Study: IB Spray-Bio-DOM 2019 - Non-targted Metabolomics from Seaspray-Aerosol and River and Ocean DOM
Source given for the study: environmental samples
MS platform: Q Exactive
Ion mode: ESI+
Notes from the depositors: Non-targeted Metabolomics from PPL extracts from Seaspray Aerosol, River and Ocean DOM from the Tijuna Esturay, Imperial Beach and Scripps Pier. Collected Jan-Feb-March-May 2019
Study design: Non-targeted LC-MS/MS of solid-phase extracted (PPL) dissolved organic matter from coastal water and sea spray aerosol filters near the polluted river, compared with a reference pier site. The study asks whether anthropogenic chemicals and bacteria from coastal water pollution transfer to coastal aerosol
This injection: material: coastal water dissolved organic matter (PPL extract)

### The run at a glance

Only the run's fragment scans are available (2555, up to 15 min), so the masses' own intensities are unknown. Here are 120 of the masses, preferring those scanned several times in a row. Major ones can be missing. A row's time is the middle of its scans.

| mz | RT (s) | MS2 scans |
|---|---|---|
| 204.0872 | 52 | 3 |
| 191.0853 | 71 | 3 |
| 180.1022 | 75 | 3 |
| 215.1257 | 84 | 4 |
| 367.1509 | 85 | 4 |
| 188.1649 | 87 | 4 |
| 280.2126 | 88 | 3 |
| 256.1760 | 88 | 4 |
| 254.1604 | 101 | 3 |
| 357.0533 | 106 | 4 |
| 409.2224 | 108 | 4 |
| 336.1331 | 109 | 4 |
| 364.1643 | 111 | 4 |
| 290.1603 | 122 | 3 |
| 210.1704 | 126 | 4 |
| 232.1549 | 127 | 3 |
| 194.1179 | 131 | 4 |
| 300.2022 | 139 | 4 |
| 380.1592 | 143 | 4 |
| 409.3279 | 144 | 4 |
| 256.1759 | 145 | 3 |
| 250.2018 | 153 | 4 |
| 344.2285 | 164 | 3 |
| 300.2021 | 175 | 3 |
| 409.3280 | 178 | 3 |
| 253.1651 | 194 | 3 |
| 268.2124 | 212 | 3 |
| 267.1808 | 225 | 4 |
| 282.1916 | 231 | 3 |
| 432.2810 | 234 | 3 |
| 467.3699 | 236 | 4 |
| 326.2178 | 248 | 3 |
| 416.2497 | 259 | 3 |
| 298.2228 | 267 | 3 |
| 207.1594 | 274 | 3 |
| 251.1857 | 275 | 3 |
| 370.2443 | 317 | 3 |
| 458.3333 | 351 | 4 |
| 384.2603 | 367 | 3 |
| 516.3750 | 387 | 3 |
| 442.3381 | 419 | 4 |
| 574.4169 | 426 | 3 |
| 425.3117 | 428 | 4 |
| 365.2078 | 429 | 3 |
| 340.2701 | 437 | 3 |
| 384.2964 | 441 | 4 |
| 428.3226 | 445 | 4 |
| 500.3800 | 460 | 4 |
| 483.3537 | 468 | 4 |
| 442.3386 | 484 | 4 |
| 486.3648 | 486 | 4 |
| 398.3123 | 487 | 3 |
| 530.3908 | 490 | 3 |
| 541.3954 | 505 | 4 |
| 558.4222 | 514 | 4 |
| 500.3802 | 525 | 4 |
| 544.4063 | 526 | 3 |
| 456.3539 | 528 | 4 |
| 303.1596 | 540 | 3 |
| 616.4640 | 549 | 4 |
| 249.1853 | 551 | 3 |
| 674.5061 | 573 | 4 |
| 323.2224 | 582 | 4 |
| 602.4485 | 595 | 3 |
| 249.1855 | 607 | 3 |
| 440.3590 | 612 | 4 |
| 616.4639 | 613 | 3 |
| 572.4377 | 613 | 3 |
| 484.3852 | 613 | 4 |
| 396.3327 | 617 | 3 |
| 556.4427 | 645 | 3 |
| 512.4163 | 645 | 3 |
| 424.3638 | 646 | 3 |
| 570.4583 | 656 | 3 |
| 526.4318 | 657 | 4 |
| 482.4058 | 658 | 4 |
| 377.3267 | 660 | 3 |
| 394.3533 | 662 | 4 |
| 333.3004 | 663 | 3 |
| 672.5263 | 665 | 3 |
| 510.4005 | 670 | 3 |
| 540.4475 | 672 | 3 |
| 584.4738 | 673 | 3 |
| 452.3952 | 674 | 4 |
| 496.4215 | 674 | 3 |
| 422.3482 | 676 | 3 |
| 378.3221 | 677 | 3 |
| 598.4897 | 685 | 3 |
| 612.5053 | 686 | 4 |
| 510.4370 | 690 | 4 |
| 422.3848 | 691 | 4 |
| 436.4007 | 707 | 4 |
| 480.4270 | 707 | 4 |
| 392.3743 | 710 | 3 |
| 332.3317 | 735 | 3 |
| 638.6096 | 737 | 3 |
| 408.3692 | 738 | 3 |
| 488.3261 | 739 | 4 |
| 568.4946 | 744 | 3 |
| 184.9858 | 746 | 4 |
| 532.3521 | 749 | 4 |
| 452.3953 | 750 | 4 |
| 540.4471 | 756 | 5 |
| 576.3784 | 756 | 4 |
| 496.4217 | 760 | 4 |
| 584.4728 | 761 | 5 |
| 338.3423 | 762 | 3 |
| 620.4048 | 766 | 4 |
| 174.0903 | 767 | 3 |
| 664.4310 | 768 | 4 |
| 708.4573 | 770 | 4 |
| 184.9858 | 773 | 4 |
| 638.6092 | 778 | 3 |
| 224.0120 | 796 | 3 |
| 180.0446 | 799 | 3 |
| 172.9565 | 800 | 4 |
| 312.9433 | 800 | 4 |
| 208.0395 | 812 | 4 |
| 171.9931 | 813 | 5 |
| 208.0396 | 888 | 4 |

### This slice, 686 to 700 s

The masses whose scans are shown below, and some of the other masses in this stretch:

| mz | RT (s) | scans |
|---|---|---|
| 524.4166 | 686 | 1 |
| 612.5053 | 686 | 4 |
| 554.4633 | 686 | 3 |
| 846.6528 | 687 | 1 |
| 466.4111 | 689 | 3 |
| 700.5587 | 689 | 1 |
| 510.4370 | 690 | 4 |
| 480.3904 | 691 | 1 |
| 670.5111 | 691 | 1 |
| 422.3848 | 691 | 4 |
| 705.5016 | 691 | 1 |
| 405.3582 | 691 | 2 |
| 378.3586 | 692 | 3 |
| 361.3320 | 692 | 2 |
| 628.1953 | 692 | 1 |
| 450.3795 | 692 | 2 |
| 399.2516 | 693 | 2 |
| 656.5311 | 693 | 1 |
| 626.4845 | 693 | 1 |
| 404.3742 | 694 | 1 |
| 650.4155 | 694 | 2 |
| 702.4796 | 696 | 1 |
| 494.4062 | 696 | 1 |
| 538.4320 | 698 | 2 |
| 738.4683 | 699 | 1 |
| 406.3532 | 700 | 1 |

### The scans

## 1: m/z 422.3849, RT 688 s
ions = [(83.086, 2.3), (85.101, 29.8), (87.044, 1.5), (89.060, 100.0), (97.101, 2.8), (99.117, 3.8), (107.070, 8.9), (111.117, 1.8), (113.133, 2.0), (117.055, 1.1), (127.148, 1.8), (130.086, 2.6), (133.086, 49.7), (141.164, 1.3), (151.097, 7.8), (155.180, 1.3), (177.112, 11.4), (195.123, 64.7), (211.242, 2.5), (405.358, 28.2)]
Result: [M+NH4]+ of C23H48O5; a weak lead is 2-[2-[2-(2-pentadecoxyethoxy)ethoxy]ethoxy]ethanol, CCCCCCCCCCCCCCCOCCOCCOCCOCCO or something close to it. Likely class: Organooxygen compounds.
Fragment ions: m/z 85.101 C6H13+ | m/z 107.070 C4H11O3+ | m/z 151.097 C6H15O4+ | m/z 195.123 C8H19O5+ | m/z 405.358 C23H49O5+ (NH3 lost)

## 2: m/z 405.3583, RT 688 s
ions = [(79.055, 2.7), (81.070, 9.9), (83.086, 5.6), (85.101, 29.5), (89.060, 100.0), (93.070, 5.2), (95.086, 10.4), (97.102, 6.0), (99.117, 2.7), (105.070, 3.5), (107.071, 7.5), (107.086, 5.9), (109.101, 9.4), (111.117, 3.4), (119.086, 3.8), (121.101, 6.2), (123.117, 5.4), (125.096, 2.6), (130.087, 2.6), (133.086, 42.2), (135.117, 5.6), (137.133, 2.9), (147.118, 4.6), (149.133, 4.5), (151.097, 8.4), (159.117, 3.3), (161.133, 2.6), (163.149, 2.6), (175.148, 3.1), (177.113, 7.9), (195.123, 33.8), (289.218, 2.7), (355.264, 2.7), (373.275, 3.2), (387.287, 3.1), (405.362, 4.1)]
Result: Appears at about the same time as scan 1, and the two masses fit one molecule, C23H48O5, as [M+NH4]+ there and [M+H]+ here. [M+H]+ of C23H48O5; a weak lead is 2-[2-[2-(2-pentadecoxyethoxy)ethoxy]ethoxy]ethanol, CCCCCCCCCCCCCCCOCCOCCOCCOCCO or something close to it. Likely class: Organooxygen compounds.
Fragment ions: m/z 81.070 C6H9+ | m/z 83.086 C6H11+ | m/z 85.101 C6H13+ | m/z 93.070 C7H9+ | m/z 95.086 C7H11+ | m/z 97.102 C7H13+ | m/z 107.071 C4H11O3+ | m/z 107.086 C8H11+ | m/z 109.101 C8H13+ | m/z 121.101 C9H13+ | m/z 123.117 C9H15+ | m/z 135.117 C10H15+ | m/z 147.118 C11H15+ | m/z 149.133 C11H17+ | m/z 151.097 C6H15O4+ | m/z 195.123 C8H19O5+ | m/z 405.362 precursor

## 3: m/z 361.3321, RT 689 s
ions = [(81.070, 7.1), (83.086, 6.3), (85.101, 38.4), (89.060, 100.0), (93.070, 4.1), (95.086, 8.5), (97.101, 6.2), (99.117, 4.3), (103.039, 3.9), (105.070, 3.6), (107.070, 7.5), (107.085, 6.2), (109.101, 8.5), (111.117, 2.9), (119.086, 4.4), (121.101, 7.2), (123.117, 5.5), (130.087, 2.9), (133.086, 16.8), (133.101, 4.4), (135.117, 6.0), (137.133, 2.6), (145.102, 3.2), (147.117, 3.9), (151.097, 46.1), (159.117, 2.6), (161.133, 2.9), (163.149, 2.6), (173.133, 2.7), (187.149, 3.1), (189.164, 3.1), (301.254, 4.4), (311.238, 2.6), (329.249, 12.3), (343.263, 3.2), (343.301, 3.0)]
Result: Ion C21H45O4+, likely [M+H]+ of C21H44O4; structure open.
Fragment ions: m/z 81.070 C6H9+ | m/z 83.086 C6H11+ | m/z 85.101 C6H13+ | m/z 93.070 C7H9+ | m/z 95.086 C7H11+ | m/z 97.101 C7H13+ | m/z 99.117 C7H15+ | m/z 107.070 C4H11O3+ | m/z 107.085 C8H11+ | m/z 109.101 C8H13+ | m/z 119.086 C9H11+ | m/z 121.101 C9H13+ | m/z 123.117 C9H15+ | m/z 135.117 C10H15+ | m/z 151.097 C6H15O4+
Chance of each structure for C21H44O4 [M+H]+: 2-[2-(2-pentadecoxyethoxy)ethoxy]ethanol, CCCCCCCCCCCCCCCOCCOCCOCCO, p=0.37 | none of these, p=0.63

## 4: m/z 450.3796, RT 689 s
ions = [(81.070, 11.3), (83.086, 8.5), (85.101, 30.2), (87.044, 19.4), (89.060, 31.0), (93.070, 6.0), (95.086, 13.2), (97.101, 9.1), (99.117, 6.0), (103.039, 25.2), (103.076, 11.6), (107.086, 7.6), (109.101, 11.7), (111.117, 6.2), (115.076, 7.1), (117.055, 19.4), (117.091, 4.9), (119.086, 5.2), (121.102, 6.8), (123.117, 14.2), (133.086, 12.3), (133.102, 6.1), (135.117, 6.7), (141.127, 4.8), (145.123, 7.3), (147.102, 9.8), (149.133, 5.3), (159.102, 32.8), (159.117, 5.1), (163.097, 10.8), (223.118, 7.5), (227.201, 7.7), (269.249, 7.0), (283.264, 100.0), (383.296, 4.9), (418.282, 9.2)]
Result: Ion C24H52NO6+, likely [M+NH4]+ of C24H48O6; structure open.
Fragment ions: m/z 81.070 C6H9+ | m/z 83.086 C6H11+ | m/z 85.101 C6H13+ | m/z 87.044 C4H7O2+ | m/z 93.070 C7H9+ | m/z 95.086 C7H11+ | m/z 97.101 C7H13+ | m/z 99.117 C7H15+ | m/z 103.039 C4H7O3+ | m/z 103.076 C5H11O2+ | m/z 107.086 C8H11+ | m/z 109.101 C8H13+ | m/z 111.117 C8H15+ | m/z 115.076 C6H11O2+ | m/z 117.055 C5H9O3+ | m/z 117.091 C6H13O2+ | m/z 119.086 C9H11+ | m/z 121.102 C9H13+ | m/z 123.117 C9H15+ | m/z 135.117 C10H15+ | m/z 141.127 C9H17O+ | m/z 145.123 C8H17O2+ | m/z 147.102 C7H15O3+ | m/z 149.133 C11H17+ | m/z 159.102 C8H15O3+ | m/z 159.117 C12H15+ | m/z 163.097 C7H15O4+ | m/z 223.118 C9H19O6+ | m/z 227.201 C14H27O2+

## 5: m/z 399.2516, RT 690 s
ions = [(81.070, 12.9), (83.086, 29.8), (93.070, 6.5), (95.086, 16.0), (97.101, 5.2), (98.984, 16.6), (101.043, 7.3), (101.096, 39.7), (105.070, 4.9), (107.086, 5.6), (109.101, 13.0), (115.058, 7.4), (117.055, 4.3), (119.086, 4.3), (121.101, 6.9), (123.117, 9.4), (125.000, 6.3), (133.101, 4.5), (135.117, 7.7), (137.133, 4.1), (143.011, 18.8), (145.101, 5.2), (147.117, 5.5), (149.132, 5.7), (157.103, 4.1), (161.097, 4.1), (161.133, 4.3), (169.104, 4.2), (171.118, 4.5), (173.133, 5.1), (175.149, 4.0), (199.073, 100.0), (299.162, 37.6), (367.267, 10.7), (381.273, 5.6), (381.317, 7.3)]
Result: [M+H]+ of C18H39O7P, probably Tri(butoxyethyl)phosphate, CCCCOCCOP(=O)(OCCOCCCC)OCCOCCCC. Likely class: Organic phosphoric acids and derivatives.
Fragment ions: m/z 81.070 C6H9+ | m/z 83.086 C6H11+ | m/z 93.070 C7H9+ | m/z 95.086 C7H11+ | m/z 97.101 C7H13+ | m/z 98.984 H4O4P+ | m/z 101.096 C6H13O+ | m/z 105.070 C8H9+ | m/z 107.086 C8H11+ | m/z 109.101 C8H13+ | m/z 117.055 C5H9O3+ | m/z 119.086 C9H11+ | m/z 121.101 C9H13+ | m/z 123.117 C9H15+ | m/z 125.000 C2H6O4P+ | m/z 135.117 C10H15+ | m/z 137.133 C10H17+ | m/z 143.011 C2H8O5P+ | m/z 145.101 C11H13+ | m/z 147.117 C11H15+ | m/z 149.132 C11H17+ | m/z 161.097 C11H13O+ | m/z 161.133 C12H17+ | m/z 173.133 C13H17+ | m/z 175.149 C13H19+ | m/z 199.073 C6H16O5P+ | m/z 299.162 C12H28O6P+
Chance of each structure for C18H39O7P [M+H]+: Tri(butoxyethyl)phosphate, CCCCOCCOP(=O)(OCCOCCCC)OCCOCCCC, p=0.84 | none of these, p=0.16

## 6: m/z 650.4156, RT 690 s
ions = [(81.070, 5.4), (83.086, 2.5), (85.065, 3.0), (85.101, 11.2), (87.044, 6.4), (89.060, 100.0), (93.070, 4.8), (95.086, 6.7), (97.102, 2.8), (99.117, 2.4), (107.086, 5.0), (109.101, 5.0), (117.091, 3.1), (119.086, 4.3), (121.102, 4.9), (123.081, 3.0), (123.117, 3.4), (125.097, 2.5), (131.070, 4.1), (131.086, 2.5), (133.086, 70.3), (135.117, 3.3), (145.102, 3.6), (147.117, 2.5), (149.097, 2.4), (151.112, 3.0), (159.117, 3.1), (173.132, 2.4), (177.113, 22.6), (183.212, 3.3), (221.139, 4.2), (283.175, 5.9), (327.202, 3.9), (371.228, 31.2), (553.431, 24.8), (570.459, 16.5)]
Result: [M+NH4]+ of C29H60O12S; a weak lead is CCCCCCCCCCCCCOCCOCCOCCOCCOCCOCCOCCOCCOS(=O)(=O)O or something close to it. Likely class: Organic sulfuric acids and derivatives.
Fragment ions: m/z 81.070 C6H9+ | m/z 85.101 C6H13+ | m/z 87.044 C4H7O2+ | m/z 89.060 C4H9O2+ | m/z 93.070 C7H9+ | m/z 95.086 C7H11+ | m/z 107.086 C8H11+ | m/z 109.101 C8H13+ | m/z 119.086 C9H11+ | m/z 121.102 C9H13+ | m/z 131.070 C6H11O3+ | m/z 177.113 C8H17O4+ | m/z 221.139 C10H21O5+ | m/z 283.175 C12H27O7+ | m/z 371.228 C16H35O9+ | m/z 553.431 C29H61O9+ (H3NO3S lost)
Chance of each structure for C29H60O12S [M+NH4]+: CCCCCCCCCCCCCOCCOCCOCCOCCOCCOCCOCCOCCOS(=O)(=O)O, p=0.40 | none of these, p=0.60

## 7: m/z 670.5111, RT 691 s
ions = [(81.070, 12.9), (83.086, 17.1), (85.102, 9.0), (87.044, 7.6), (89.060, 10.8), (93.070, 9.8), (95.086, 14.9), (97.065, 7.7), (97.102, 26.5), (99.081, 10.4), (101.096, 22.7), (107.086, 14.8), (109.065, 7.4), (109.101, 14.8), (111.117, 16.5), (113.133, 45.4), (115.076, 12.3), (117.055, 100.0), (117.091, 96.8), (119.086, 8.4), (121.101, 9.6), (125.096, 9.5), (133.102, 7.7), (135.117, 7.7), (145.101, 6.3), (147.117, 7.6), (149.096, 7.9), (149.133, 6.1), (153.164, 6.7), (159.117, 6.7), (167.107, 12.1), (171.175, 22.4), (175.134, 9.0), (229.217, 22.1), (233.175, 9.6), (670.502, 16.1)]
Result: Ion C34H72NO11+, likely [M+NH4]+ of C34H68O11; structure open.
Fragment ions: m/z 81.070 C6H9+ | m/z 83.086 C6H11+ | m/z 85.102 C6H13+ | m/z 87.044 C4H7O2+ | m/z 89.060 C4H9O2+ | m/z 93.070 C7H9+ | m/z 95.086 C7H11+ | m/z 97.065 C6H9O+ | m/z 97.102 C7H13+ | m/z 99.081 C6H11O+ | m/z 101.096 C6H13O+ | m/z 107.086 C8H11+ | m/z 109.065 C7H9O+ | m/z 109.101 C8H13+ | m/z 111.117 C8H15+ | m/z 113.133 C8H17+ | m/z 115.076 C6H11O2+ | m/z 117.055 C5H9O3+ | m/z 117.091 C6H13O2+ | m/z 119.086 C9H11+ | m/z 121.101 C9H13+ | m/z 125.096 C8H13O+ | m/z 135.117 C10H15+ | m/z 145.101 C11H13+ | m/z 147.117 C11H15+ | m/z 149.096 C10H13O+ | m/z 149.133 C11H17+ | m/z 153.164 C11H21+ | m/z 159.117 C12H15+ | m/z 167.107 C10H15O2+ | m/z 171.175 C11H23O+ | m/z 175.134 C9H19O3+ | m/z 229.217 C14H29O2+ | m/z 233.175 C12H25O4+

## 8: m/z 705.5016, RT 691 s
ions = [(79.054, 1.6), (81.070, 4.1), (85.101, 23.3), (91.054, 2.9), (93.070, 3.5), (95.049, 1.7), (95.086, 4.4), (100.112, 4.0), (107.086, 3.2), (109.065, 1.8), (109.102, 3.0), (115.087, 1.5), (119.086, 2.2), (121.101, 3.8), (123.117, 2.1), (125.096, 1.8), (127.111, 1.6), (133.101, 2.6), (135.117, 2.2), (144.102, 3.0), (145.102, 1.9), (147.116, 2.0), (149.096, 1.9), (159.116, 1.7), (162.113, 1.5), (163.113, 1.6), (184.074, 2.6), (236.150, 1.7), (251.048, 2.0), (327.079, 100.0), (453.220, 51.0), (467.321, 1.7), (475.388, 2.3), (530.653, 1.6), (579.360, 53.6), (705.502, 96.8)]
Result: Tentative composition C45H70O4P+.
Fragment ions: m/z 81.070 C6H9+ | m/z 85.101 C6H13+ | m/z 95.086 C7H11+ | m/z 327.079 C18H16O4P+ | m/z 453.220 C27H34O4P+ | m/z 579.360 C36H52O4P+ | m/z 705.502 precursor
Chance of each structure for C45H69O4P [M+H]+: tris(2-nonylphenyl) phosphate, CCCCCCCCCc1ccccc1OP(=O)(Oc1ccccc1CCCCCCCCC)Oc1ccccc1CCCCCCCCC, p=0.09 | tris[2-(7-methyloctyl)phenyl] phosphate, CC(C)CCCCCCc1ccccc1OP(=O)(Oc1ccccc1CCCCCCC(C)C)Oc1ccccc1CCCCCCC(C)C, p=0.07 | tris(4-nonylphenyl) phosphate, CCCCCCCCCc1ccc(OP(=O)(Oc2ccc(CCCCCCCCC)cc2)Oc2ccc(CCCCCCCCC)cc2)cc1, p=0.07 | CCCCCCC(C)(C)c1ccc(OP(=O)(Oc2ccc(C(C)(C)CCCCCC)cc2)Oc2ccc(C(C)(C)CCCCCC)cc2)cc1 (in silico), p=0.04 | none of these, p=0.73

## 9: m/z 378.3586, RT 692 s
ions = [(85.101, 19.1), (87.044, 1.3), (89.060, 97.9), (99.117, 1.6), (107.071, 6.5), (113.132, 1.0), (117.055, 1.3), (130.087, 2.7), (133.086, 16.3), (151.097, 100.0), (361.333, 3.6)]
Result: Elutes with scan 3, and the two masses fit one molecule, C21H44O4, as [M+H]+ there and [M+NH4]+ here. [M+NH4]+ of C21H44O4; a weak lead is 2-[2-(2-pentadecoxyethoxy)ethoxy]ethanol, CCCCCCCCCCCCCCCOCCOCCOCCO or something close to it. Likely class: Organooxygen compounds.
Fragment ions: m/z 85.101 C6H13+ | m/z 107.071 C4H11O3+ | m/z 151.097 C6H15O4+

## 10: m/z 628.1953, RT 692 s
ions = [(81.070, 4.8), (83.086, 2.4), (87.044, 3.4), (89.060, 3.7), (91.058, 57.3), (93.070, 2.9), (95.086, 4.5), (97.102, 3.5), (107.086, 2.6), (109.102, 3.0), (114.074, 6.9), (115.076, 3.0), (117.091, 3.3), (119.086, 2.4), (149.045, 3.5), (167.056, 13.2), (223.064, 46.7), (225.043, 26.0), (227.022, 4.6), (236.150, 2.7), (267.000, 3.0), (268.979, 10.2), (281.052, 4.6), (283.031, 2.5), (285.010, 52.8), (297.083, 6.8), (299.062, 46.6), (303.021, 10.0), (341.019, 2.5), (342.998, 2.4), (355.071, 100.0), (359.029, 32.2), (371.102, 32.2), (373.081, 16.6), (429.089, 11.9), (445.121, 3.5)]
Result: Reads as siloxane background ion.

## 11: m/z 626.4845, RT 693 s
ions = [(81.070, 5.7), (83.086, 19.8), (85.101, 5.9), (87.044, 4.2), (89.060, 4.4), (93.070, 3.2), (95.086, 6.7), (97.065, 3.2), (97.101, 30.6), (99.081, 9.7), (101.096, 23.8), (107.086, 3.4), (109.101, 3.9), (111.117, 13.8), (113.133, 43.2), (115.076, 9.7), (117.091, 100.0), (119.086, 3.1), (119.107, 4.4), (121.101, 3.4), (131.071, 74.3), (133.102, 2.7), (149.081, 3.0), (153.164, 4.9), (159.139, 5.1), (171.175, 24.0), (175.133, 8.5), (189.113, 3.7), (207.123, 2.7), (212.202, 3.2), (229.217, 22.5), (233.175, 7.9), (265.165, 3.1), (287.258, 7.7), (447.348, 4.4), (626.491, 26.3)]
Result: Ion C32H68NO10+, likely [M+NH4]+ of C32H64O10; structure open.
Fragment ions: m/z 81.070 C6H9+ | m/z 83.086 C6H11+ | m/z 85.101 C6H13+ | m/z 87.044 C4H7O2+ | m/z 89.060 C4H9O2+ | m/z 95.086 C7H11+ | m/z 97.101 C7H13+ | m/z 99.081 C6H11O+ | m/z 101.096 C6H13O+ | m/z 111.117 C8H15+ | m/z 113.133 C8H17+ | m/z 115.076 C6H11O2+ | m/z 117.091 C6H13O2+ | m/z 119.107 C6H15O2+ | m/z 131.071 C6H11O3+ | m/z 153.164 C11H21+ | m/z 159.139 C9H19O2+ | m/z 171.175 C11H23O+ | m/z 175.133 C9H19O3+ | m/z 229.217 C14H29O2+ | m/z 233.175 C12H25O4+ | m/z 287.258 C17H35O3+ | m/z 626.491 precursor

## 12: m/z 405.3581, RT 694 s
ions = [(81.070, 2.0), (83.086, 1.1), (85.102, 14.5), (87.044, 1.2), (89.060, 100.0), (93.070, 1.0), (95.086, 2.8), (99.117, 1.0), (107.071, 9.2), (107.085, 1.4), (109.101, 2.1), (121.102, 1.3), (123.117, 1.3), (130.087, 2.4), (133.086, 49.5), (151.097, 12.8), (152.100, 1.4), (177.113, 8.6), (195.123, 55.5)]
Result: Elutes with scan 1, and the two masses fit one molecule, C23H48O5, as [M+NH4]+ there and [M+H]+ here. [M+H]+ of C23H48O5; a weak lead is 2-[2-[2-(2-pentadecoxyethoxy)ethoxy]ethoxy]ethanol, CCCCCCCCCCCCCCCOCCOCCOCCOCCO or something close to it.
Fragment ions: m/z 85.102 C6H13+ | m/z 107.071 C4H11O3+ | m/z 151.097 C6H15O4+ | m/z 195.123 C8H19O5+

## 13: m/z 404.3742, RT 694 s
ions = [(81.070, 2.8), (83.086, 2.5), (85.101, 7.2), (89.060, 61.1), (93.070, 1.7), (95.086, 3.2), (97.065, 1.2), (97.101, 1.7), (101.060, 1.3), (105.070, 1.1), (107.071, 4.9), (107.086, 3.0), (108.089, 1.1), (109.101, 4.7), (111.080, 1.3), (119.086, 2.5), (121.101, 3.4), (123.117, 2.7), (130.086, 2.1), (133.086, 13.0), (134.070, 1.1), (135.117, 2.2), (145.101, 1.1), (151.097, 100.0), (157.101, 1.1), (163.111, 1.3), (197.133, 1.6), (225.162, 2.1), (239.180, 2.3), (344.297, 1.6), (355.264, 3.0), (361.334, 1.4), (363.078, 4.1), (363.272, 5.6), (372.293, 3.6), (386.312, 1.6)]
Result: Tentative composition C23H50NO4+. This ion alone may not settle the call.
Fragment ions: m/z 85.101 C6H13+ | m/z 107.071 C4H11O3+ | m/z 109.101 C8H13+ | m/z 151.097 C6H15O4+

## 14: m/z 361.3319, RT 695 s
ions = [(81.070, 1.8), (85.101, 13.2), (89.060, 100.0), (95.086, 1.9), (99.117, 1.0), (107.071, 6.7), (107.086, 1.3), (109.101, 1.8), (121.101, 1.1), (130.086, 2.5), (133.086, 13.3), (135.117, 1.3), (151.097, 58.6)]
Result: Comes out with scan 9, and together they fit one molecule, C21H44O4, as [M+NH4]+ there and [M+H]+ here. Likely 2-[2-(2-pentadecoxyethoxy)ethoxy]ethanol, CCCCCCCCCCCCCCCOCCOCCOCCO or a close isomer (C21H44O4, [M+H]+). Likely class: Organooxygen compounds.
Fragment ions: m/z 85.101 C6H13+ | m/z 107.071 C4H11O3+ | m/z 151.097 C6H15O4+

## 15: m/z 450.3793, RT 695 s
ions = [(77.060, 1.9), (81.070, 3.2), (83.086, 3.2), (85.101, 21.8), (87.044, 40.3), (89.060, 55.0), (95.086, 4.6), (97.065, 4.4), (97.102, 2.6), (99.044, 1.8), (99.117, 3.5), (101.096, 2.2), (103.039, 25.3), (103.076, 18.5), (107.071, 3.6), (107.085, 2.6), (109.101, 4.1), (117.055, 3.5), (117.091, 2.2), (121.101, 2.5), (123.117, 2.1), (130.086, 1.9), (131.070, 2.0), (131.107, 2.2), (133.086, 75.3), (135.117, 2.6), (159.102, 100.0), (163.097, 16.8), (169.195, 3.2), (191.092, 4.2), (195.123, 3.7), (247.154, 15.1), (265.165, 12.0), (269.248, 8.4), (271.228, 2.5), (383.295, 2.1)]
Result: Ion C24H52NO6+, likely [M+NH4]+ of C24H48O6; structure open.
Fragment ions: m/z 85.101 C6H13+ | m/z 87.044 C4H7O2+ | m/z 95.086 C7H11+ | m/z 97.065 C6H9O+ | m/z 103.039 C4H7O3+ | m/z 103.076 C5H11O2+ | m/z 109.101 C8H13+ | m/z 159.102 C8H15O3+ | m/z 163.097 C7H15O4+ | m/z 191.092 C8H15O5+ | m/z 247.154 C12H23O5+ | m/z 265.165 C12H25O6+

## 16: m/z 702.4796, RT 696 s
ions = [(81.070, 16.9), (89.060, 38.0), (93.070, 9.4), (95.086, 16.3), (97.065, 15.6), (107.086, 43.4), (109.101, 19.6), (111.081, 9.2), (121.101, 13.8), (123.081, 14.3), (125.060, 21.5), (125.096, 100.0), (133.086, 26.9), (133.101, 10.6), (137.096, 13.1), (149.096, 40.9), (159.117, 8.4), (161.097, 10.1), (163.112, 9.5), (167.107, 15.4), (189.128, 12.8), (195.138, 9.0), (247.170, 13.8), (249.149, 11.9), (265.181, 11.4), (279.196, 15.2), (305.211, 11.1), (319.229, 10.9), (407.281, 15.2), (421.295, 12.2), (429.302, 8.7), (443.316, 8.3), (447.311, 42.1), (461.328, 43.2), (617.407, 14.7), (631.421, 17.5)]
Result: [M+NH4]+ of C37H64O11; a weak lead is CCC1(C2OC(C3OC(O)(CO)C(C)CC3C)CC2C)CCC(C2(C)CCC3(CC(OC)C(C)C(C(C)C(OC)C(C)C(=O)O)O3)O2)O1 or something close to it. Likely class: Fatty Acyls.
Fragment ions: m/z 81.070 C6H9+ | m/z 93.070 C7H9+ | m/z 95.086 C7H11+ | m/z 97.065 C6H9O+ | m/z 107.086 C8H11+ | m/z 109.101 C8H13+ | m/z 111.081 C7H11O+ | m/z 121.101 C9H13+ | m/z 123.081 C8H11O+ | m/z 125.060 C7H9O2+ | m/z 125.096 C8H13O+ | m/z 137.096 C9H13O+ | m/z 149.096 C10H13O+ | m/z 159.117 C12H15+ | m/z 161.097 C11H13O+ | m/z 163.112 C11H15O+ | m/z 167.107 C10H15O2+ | m/z 189.128 C13H17O+ | m/z 195.138 C12H19O2+ | m/z 247.170 C16H23O2+ | m/z 249.149 C15H21O3+ | m/z 265.181 C16H25O3+ | m/z 279.196 C17H27O3+ | m/z 305.211 C19H29O3+ | m/z 407.281 C24H39O5+ | m/z 421.295 C25H41O5+ | m/z 617.407 C36H57O8+ | m/z 631.421 C37H59O8+

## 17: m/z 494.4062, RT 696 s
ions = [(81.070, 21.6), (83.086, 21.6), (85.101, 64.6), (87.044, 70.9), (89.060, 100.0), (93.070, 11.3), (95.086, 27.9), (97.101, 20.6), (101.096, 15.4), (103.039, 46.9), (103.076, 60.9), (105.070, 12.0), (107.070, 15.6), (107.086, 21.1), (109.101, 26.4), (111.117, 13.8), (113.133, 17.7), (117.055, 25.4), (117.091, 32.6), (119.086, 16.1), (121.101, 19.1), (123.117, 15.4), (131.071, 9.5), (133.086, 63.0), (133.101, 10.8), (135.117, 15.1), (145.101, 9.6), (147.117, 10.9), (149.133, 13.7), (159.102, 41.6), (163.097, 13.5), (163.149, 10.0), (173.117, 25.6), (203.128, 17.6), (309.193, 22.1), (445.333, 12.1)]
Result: Ion C26H56NO7+, likely [M+NH4]+ of C26H52O7; structure open.
Fragment ions: m/z 81.070 C6H9+ | m/z 83.086 C6H11+ | m/z 85.101 C6H13+ | m/z 87.044 C4H7O2+ | m/z 93.070 C7H9+ | m/z 95.086 C7H11+ | m/z 97.101 C7H13+ | m/z 101.096 C6H13O+ | m/z 103.039 C4H7O3+ | m/z 103.076 C5H11O2+ | m/z 105.070 C8H9+ | m/z 107.070 C4H11O3+ | m/z 107.086 C8H11+ | m/z 109.101 C8H13+ | m/z 111.117 C8H15+ | m/z 113.133 C8H17+ | m/z 117.055 C5H9O3+ | m/z 117.091 C6H13O2+ | m/z 119.086 C9H11+ | m/z 121.101 C9H13+ | m/z 123.117 C9H15+ | m/z 131.071 C6H11O3+ | m/z 135.117 C10H15+ | m/z 145.101 C11H13+ | m/z 147.117 C11H15+ | m/z 149.133 C11H17+ | m/z 159.102 C8H15O3+ | m/z 163.097 C7H15O4+ | m/z 163.149 C12H19+ | m/z 173.117 C9H17O3+ | m/z 203.128 C10H19O4+

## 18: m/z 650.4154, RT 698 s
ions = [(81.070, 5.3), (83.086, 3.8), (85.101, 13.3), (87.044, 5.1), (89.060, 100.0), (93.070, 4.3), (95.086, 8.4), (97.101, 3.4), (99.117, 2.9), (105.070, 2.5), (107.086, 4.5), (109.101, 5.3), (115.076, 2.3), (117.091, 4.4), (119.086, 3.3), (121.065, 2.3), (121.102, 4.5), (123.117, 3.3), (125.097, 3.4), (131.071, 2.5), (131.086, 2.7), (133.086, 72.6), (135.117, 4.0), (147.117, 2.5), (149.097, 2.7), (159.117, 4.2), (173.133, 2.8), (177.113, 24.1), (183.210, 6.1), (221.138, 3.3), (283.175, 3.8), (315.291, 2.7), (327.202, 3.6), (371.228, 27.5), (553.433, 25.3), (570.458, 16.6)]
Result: [M+NH4]+ of C29H60O12S; a weak lead is CCCCCCCCCCCCCOCCOCCOCCOCCOCCOCCOCCOCCOS(=O)(=O)O or something close to it. Likely class: Organic sulfuric acids and derivatives.
Fragment ions: m/z 81.070 C6H9+ | m/z 85.101 C6H13+ | m/z 87.044 C4H7O2+ | m/z 89.060 C4H9O2+ | m/z 93.070 C7H9+ | m/z 95.086 C7H11+ | m/z 107.086 C8H11+ | m/z 109.101 C8H13+ | m/z 117.091 C6H13O2+ | m/z 121.102 C9H13+ | m/z 135.117 C10H15+ | m/z 159.117 C12H15+ | m/z 177.113 C8H17O4+ | m/z 183.210 C13H27+ | m/z 371.228 C16H35O9+ | m/z 553.433 C29H61O9+ (H3NO3S lost)
Chance of each structure for C29H60O12S [M+NH4]+: CCCCCCCCCCCCCOCCOCCOCCOCCOCCOCCOCCOCCOS(=O)(=O)O, p=0.40 | none of these, p=0.60

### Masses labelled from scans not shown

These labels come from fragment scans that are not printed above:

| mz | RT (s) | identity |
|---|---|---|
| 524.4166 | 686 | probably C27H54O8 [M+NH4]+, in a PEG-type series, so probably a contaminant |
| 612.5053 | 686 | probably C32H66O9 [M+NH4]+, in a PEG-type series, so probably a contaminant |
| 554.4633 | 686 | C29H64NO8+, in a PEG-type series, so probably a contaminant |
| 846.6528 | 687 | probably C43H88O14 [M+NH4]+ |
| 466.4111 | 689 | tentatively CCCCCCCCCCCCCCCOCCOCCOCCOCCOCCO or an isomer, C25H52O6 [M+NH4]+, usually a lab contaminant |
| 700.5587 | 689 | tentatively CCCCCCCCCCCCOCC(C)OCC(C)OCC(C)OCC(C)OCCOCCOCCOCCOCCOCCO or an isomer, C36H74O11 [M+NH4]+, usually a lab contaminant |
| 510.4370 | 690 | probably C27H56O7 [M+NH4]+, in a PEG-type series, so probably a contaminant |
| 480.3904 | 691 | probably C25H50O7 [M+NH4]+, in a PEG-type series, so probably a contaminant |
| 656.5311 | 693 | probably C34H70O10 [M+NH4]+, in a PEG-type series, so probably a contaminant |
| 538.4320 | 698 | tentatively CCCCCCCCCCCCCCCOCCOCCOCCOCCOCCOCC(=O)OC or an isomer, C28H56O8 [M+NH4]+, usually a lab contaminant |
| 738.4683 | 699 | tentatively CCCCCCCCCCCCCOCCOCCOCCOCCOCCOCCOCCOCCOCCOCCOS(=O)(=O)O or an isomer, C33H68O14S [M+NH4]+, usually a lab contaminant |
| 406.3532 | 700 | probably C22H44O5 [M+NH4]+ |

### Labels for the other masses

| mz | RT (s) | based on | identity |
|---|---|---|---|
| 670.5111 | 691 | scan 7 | probably C34H68O11 [M+NH4]+ |
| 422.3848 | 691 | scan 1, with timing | probably [M+NH4]+ of the molecule that gives 405.3582 (C23H48O5), usually a lab contaminant |
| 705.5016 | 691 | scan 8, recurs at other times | tentatively C45H70O4P+ (perhaps background, or a peak's tail) |
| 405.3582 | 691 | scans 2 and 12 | tentatively 2-[2-[2-(2-pentadecoxyethoxy)ethoxy]ethoxy]ethanol or an isomer, C23H48O5 [M+H]+, usually a lab contaminant |
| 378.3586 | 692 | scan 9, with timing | probably [M+NH4]+ of the molecule that gives 361.3320 (likely 2-[2-(2-pentadecoxyethoxy)ethoxy]ethanol or an isomer), usually a lab contaminant |
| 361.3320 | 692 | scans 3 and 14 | likely 2-[2-(2-pentadecoxyethoxy)ethoxy]ethanol or an isomer, C21H44O4 [M+H]+, usually a lab contaminant |
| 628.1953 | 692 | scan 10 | probably a siloxane background ion |
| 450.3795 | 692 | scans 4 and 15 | probably C24H48O6 [M+NH4]+ |
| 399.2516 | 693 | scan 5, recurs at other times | likely Tri(butoxyethyl)phosphate, C18H39O7P [M+H]+, usually a lab contaminant (perhaps background, or a peak's tail) |
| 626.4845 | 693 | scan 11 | probably C32H64O10 [M+NH4]+ |
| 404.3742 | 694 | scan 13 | tentatively C23H50NO4+ |
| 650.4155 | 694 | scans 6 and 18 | tentatively CCCCCCCCCCCCCOCCOCCOCCOCCOCCOCCOCCOCCOS(=O)(=O)O or an isomer, C29H60O12S [M+NH4]+, usually a lab contaminant |
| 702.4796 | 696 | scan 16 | tentatively CCC1(C2OC(C3OC(O)(CO)C(C)CC3C)CC2C)CCC(C2(C)CCC3(CC(OC)C(C)C(C(C)C(OC)C(C)C(=O)O)O3)O2)O1 or an isomer, C37H64O11 [M+NH4]+ |
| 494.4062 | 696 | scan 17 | probably C26H52O7 [M+NH4]+ |

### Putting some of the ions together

- At 691 s, 2 masses probably come from one molecule, tentatively 2-[2-[2-(2-pentadecoxyethoxy)ethoxy]ethoxy]ethanol or an isomer (C23H48O5), usually a lab contaminant: 405.3582 [M+H]+ and 422.3848 [M+NH4]+.
- At 692 s, 2 masses probably come from one molecule, likely 2-[2-(2-pentadecoxyethoxy)ethoxy]ethanol or an isomer (C21H44O4), usually a lab contaminant: 361.3320 [M+H]+ and 378.3586 [M+NH4]+.